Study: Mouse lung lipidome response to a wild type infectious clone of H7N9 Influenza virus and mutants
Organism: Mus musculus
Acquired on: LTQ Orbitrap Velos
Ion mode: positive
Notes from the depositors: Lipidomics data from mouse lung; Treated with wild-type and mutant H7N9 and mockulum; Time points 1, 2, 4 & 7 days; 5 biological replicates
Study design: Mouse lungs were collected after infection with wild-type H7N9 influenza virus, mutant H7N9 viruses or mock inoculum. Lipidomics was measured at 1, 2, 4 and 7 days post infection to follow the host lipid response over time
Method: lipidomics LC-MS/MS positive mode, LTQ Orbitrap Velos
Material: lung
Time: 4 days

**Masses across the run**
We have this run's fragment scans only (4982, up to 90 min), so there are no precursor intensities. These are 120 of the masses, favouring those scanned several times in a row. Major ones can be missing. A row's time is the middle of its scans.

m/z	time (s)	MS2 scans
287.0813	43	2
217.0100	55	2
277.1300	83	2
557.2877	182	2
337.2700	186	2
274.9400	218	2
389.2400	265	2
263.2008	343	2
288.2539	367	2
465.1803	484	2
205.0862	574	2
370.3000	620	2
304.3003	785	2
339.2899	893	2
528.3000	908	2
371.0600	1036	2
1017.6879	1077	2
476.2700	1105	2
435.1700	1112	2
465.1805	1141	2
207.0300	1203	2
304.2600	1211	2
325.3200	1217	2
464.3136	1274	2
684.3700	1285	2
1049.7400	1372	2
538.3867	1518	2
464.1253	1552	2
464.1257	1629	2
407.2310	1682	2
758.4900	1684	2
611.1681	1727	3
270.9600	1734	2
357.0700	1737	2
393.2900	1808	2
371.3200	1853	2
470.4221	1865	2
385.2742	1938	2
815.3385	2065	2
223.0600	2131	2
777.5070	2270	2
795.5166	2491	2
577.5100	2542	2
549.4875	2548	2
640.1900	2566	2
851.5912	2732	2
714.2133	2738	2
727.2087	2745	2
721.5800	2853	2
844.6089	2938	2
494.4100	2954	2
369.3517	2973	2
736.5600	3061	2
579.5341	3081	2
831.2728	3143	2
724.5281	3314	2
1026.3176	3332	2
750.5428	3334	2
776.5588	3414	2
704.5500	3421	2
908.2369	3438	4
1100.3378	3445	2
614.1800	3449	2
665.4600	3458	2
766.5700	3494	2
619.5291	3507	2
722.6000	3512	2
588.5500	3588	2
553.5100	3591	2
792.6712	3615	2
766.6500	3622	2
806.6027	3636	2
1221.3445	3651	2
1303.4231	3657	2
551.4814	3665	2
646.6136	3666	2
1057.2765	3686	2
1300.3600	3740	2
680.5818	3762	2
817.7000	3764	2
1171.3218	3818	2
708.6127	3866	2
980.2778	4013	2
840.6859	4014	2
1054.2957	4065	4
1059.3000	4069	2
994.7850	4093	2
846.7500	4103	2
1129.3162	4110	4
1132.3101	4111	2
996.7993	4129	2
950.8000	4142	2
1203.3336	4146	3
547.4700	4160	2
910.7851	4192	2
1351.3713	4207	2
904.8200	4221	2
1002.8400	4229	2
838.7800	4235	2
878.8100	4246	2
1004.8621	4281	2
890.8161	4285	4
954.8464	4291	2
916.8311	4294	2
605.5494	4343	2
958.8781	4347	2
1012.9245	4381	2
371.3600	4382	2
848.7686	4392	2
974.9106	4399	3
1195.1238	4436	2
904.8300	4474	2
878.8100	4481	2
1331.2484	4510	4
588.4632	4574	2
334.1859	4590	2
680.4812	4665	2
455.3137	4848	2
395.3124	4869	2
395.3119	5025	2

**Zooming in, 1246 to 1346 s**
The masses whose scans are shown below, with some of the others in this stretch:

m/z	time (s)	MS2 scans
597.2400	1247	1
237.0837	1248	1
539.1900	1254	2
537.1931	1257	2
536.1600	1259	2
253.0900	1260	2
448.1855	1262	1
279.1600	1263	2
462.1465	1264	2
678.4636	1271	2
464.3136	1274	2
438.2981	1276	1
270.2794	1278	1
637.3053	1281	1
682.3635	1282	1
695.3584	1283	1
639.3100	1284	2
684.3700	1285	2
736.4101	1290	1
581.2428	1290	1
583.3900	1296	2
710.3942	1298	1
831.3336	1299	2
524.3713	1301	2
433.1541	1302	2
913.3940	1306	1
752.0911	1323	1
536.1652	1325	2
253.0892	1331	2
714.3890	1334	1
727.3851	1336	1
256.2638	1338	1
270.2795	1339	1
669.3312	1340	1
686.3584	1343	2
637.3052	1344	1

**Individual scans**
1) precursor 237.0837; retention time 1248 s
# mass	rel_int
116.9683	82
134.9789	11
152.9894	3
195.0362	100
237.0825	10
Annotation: Reads as inorganic or metal-containing ion. Confidence 0.93.

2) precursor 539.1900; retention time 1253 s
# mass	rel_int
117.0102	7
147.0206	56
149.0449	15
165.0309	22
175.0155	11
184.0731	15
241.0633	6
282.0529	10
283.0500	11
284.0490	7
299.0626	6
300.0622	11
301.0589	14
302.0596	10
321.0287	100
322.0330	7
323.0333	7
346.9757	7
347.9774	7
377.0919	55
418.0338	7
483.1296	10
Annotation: Neutral losses: C4H8 to 483.1296.

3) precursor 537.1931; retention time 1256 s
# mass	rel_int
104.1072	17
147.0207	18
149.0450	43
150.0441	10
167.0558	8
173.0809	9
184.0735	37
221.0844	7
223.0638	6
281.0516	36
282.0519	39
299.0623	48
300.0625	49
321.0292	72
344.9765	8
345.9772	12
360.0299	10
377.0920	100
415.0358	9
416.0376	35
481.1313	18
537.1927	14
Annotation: Neutral losses: C4H8 to 481.1313. Fragments with one fitting formula: 104.1072 C5H14NO+.

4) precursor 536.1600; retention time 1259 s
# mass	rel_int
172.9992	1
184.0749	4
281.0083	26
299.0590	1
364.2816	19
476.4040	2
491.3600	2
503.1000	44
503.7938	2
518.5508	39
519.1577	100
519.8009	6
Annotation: Reads as siloxane background ion. A better scan would help confirm this. Confidence 0.93.

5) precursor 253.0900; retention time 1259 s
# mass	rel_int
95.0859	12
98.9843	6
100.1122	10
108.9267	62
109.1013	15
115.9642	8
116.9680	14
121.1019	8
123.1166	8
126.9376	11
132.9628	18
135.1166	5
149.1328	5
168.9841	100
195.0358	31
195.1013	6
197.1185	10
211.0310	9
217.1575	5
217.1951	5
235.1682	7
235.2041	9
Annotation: Fragments with one fitting formula: 149.1328 C11H17+, 135.1166 C10H15+, 123.1166 C9H15+, 121.1019 C9H13+, 109.1013 C8H13+, 95.0859 C7H11+.

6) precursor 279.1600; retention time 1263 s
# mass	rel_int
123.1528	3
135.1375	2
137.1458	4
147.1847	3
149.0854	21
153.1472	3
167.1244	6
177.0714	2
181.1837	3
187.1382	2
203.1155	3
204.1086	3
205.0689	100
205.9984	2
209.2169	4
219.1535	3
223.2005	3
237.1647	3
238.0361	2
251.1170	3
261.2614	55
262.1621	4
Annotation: Ion formula C16H23O4+; adduct and structure open. A better scan would help confirm this. Much of the strong signal is not assigned to this ion.

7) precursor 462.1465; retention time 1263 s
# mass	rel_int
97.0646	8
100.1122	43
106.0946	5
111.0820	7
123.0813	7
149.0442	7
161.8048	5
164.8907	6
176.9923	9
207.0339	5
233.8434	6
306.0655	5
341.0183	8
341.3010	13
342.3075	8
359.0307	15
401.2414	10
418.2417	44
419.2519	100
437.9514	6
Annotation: Fragments with one fitting formula: 123.0813 C8H11O+, 100.1122 C6H14N+.

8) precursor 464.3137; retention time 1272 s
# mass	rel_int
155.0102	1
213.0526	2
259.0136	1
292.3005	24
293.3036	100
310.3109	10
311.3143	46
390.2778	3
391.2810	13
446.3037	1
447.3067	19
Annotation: Ion formula C23H47NO6P+; adduct and structure open.

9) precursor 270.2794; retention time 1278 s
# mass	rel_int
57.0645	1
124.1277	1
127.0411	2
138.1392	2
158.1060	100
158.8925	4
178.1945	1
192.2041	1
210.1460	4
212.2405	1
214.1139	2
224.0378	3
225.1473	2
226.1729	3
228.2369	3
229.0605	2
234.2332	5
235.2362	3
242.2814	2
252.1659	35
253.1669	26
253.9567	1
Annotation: Ion formula C17H36NO+; adduct and structure open. A better scan would help confirm this. Much of the strong signal is not assigned to this ion.

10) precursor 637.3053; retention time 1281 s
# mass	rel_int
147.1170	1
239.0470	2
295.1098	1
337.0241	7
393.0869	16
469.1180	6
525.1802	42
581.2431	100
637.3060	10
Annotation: Ranked ion formulas (unconfirmed): C27H50NaO15+, score 0.40. Neutral losses: C4H8 to 581.2431.

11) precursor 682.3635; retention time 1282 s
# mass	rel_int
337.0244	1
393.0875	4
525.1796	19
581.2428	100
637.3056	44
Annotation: Ranked ion formulas (unconfirmed): C31H56NO15+, score 0.80. Assuming C31H56NO15+: assigned ions: 637.3056 C29H49O15+, 581.2428 C25H41O15+, 525.1796 C21H33O15+, 393.0875 C11H21O15+. Neutral losses: C2H7N to 637.3056.

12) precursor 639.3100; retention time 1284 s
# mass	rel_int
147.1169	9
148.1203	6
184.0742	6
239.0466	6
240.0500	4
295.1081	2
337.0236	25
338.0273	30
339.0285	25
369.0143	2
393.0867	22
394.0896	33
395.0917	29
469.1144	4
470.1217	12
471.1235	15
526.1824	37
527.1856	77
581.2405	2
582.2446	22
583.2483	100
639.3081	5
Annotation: Neutral losses: C4H8 to 583.2483. Fragments with one fitting formula: 147.1169 C11H15+.

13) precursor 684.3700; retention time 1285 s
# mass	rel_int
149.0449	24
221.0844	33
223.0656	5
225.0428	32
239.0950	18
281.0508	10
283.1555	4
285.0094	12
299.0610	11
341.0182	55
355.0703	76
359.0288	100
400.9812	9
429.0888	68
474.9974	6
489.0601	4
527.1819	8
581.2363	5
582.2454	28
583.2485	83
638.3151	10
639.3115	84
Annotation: Reads as siloxane background ion. Confidence 0.95.

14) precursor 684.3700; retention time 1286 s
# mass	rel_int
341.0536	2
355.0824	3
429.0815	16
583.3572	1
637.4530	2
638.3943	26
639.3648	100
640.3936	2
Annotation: Reads as siloxane background ion. A better scan would help confirm this. Confidence 0.93.

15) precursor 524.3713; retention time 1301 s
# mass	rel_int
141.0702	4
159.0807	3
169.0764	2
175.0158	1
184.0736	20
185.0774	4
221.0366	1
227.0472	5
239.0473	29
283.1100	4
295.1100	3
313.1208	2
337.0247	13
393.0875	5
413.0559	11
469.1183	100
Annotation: Ion formula C26H55NO7P+; adduct and structure open. Much of the strong signal is not assigned to this ion.

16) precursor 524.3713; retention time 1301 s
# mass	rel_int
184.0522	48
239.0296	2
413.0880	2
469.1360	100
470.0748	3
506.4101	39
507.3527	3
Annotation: Ion formula probably C26H55NO7P+. Much of the strong signal is not assigned to this ion.

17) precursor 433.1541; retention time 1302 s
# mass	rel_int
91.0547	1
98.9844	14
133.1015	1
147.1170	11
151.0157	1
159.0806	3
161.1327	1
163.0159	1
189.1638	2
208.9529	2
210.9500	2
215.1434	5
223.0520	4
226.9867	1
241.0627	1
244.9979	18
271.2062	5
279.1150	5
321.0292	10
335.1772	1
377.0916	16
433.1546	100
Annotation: Ranked ion formulas (unconfirmed): C24H27NaO4P+, score 0.09. Neutral losses: C4H8 to 377.0916. Fragments with one fitting formula: 161.1327 C12H17+, 147.1170 C11H15+.

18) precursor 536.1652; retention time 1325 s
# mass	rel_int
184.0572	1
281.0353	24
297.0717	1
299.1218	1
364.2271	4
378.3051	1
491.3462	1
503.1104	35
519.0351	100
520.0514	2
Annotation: Reads as siloxane background ion. A better scan would help confirm this. Confidence 0.93.

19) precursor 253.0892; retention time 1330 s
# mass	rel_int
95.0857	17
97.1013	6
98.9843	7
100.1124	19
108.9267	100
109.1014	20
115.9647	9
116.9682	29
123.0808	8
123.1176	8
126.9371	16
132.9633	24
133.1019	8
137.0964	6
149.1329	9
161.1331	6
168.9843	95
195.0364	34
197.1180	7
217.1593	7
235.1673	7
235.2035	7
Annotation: Fragments with one fitting formula: 161.1331 C12H17+, 149.1329 C11H17+, 137.0964 C9H13O+, 133.1019 C10H13+, 123.1176 C9H15+, 123.0808 C8H11O+, 109.1014 C8H13+, 97.1013 C7H13+, 95.0857 C7H11+.

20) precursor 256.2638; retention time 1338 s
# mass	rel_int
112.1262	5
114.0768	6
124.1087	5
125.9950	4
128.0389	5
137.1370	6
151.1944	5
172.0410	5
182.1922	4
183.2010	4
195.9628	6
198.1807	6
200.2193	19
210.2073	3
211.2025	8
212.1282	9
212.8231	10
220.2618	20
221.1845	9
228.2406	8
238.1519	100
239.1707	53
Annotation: Ion formula probably C16H34NO+. Much of the strong signal is not assigned to this ion.

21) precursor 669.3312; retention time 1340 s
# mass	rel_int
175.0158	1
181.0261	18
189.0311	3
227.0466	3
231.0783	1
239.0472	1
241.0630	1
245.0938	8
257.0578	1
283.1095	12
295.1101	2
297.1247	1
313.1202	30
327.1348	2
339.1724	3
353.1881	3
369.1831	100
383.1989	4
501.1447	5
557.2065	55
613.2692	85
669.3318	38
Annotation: Ranked ion formulas (unconfirmed): C41H46N2NaO5+, score 0.13. Neutral losses: C4H8 to 613.2692.

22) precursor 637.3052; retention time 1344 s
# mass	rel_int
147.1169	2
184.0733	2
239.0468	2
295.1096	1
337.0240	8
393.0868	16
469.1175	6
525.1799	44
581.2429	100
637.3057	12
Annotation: [M+H]+ of C33H50O8P2; best candidate, uncertain: CC(C)(C)c1ccc(OP2(=O)OCC3(CO2)COP(=O)(Oc2ccc(C(C)(C)C)cc2C(C)(C)C)OC3)c(C(C)(C)C)c1. A better scan would help confirm this. Confidence 0.60.
Assigned peaks:
337.0240 C11H15O8P2+
393.0868 C15H23O8P2+
469.1175 C21H27O8P2+
525.1799 C25H35O8P2+
581.2429 C29H43O8P2+
637.3057 C33H51O8P2+ precursor
Ranked candidates for C33H50O8P2 [M+H]+:
0.60 CC(C)(C)c1ccc(OP2(=O)OCC3(CO2)COP(=O)(Oc2ccc(C(C)(C)C)cc2C(C)(C)C)OC3)c(C(C)(C)C)c1
0.40 other

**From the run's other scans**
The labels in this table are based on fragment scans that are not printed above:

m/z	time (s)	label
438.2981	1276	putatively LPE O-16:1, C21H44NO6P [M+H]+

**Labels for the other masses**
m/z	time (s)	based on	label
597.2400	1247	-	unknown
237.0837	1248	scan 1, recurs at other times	probably an inorganic or metal-containing ion (perhaps background, or a peak's tail)
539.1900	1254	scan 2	unknown
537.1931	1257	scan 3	unknown
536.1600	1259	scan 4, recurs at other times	probably a siloxane background ion (perhaps background, or a peak's tail)
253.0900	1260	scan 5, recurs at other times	unknown (perhaps background, or a peak's tail)
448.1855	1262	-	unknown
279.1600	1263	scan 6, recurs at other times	probably C16H23O4+ (the spectrum may be mixed) (perhaps background, or a peak's tail)
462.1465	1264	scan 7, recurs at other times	unknown (perhaps background, or a peak's tail)
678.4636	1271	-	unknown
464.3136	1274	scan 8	probably C23H47NO6P+
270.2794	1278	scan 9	probably C17H36NO+ (the spectrum may be mixed)
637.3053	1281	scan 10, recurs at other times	unknown (perhaps background, or a peak's tail)
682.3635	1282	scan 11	unknown
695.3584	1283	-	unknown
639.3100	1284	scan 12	unknown
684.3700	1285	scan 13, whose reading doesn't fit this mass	unknown
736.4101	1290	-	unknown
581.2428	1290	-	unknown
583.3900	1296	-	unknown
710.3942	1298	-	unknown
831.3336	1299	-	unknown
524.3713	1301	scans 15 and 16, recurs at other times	probably C26H55NO7P+ (the spectrum may be mixed) (perhaps background, or a peak's tail)
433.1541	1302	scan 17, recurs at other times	unknown (perhaps background, or a peak's tail)
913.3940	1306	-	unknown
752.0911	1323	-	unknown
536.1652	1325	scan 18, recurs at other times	probably a siloxane background ion (perhaps background, or a peak's tail)
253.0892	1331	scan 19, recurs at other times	unknown (perhaps background, or a peak's tail)
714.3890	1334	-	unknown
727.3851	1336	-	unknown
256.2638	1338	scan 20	tentatively C16H34NO+ (the spectrum may be mixed)
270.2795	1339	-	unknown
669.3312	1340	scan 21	unknown
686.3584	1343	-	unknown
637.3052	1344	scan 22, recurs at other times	tentatively CC(C)(C)c1ccc(OP2(=O)OCC3(CO2)COP(=O)(Oc2ccc(C(C)(C)C)cc2C(C)(C)C)OC3)c(C(C)(C)C)c1, C33H50O8P2 [M+H]+, usually a lab contaminant (perhaps background, or a peak's tail)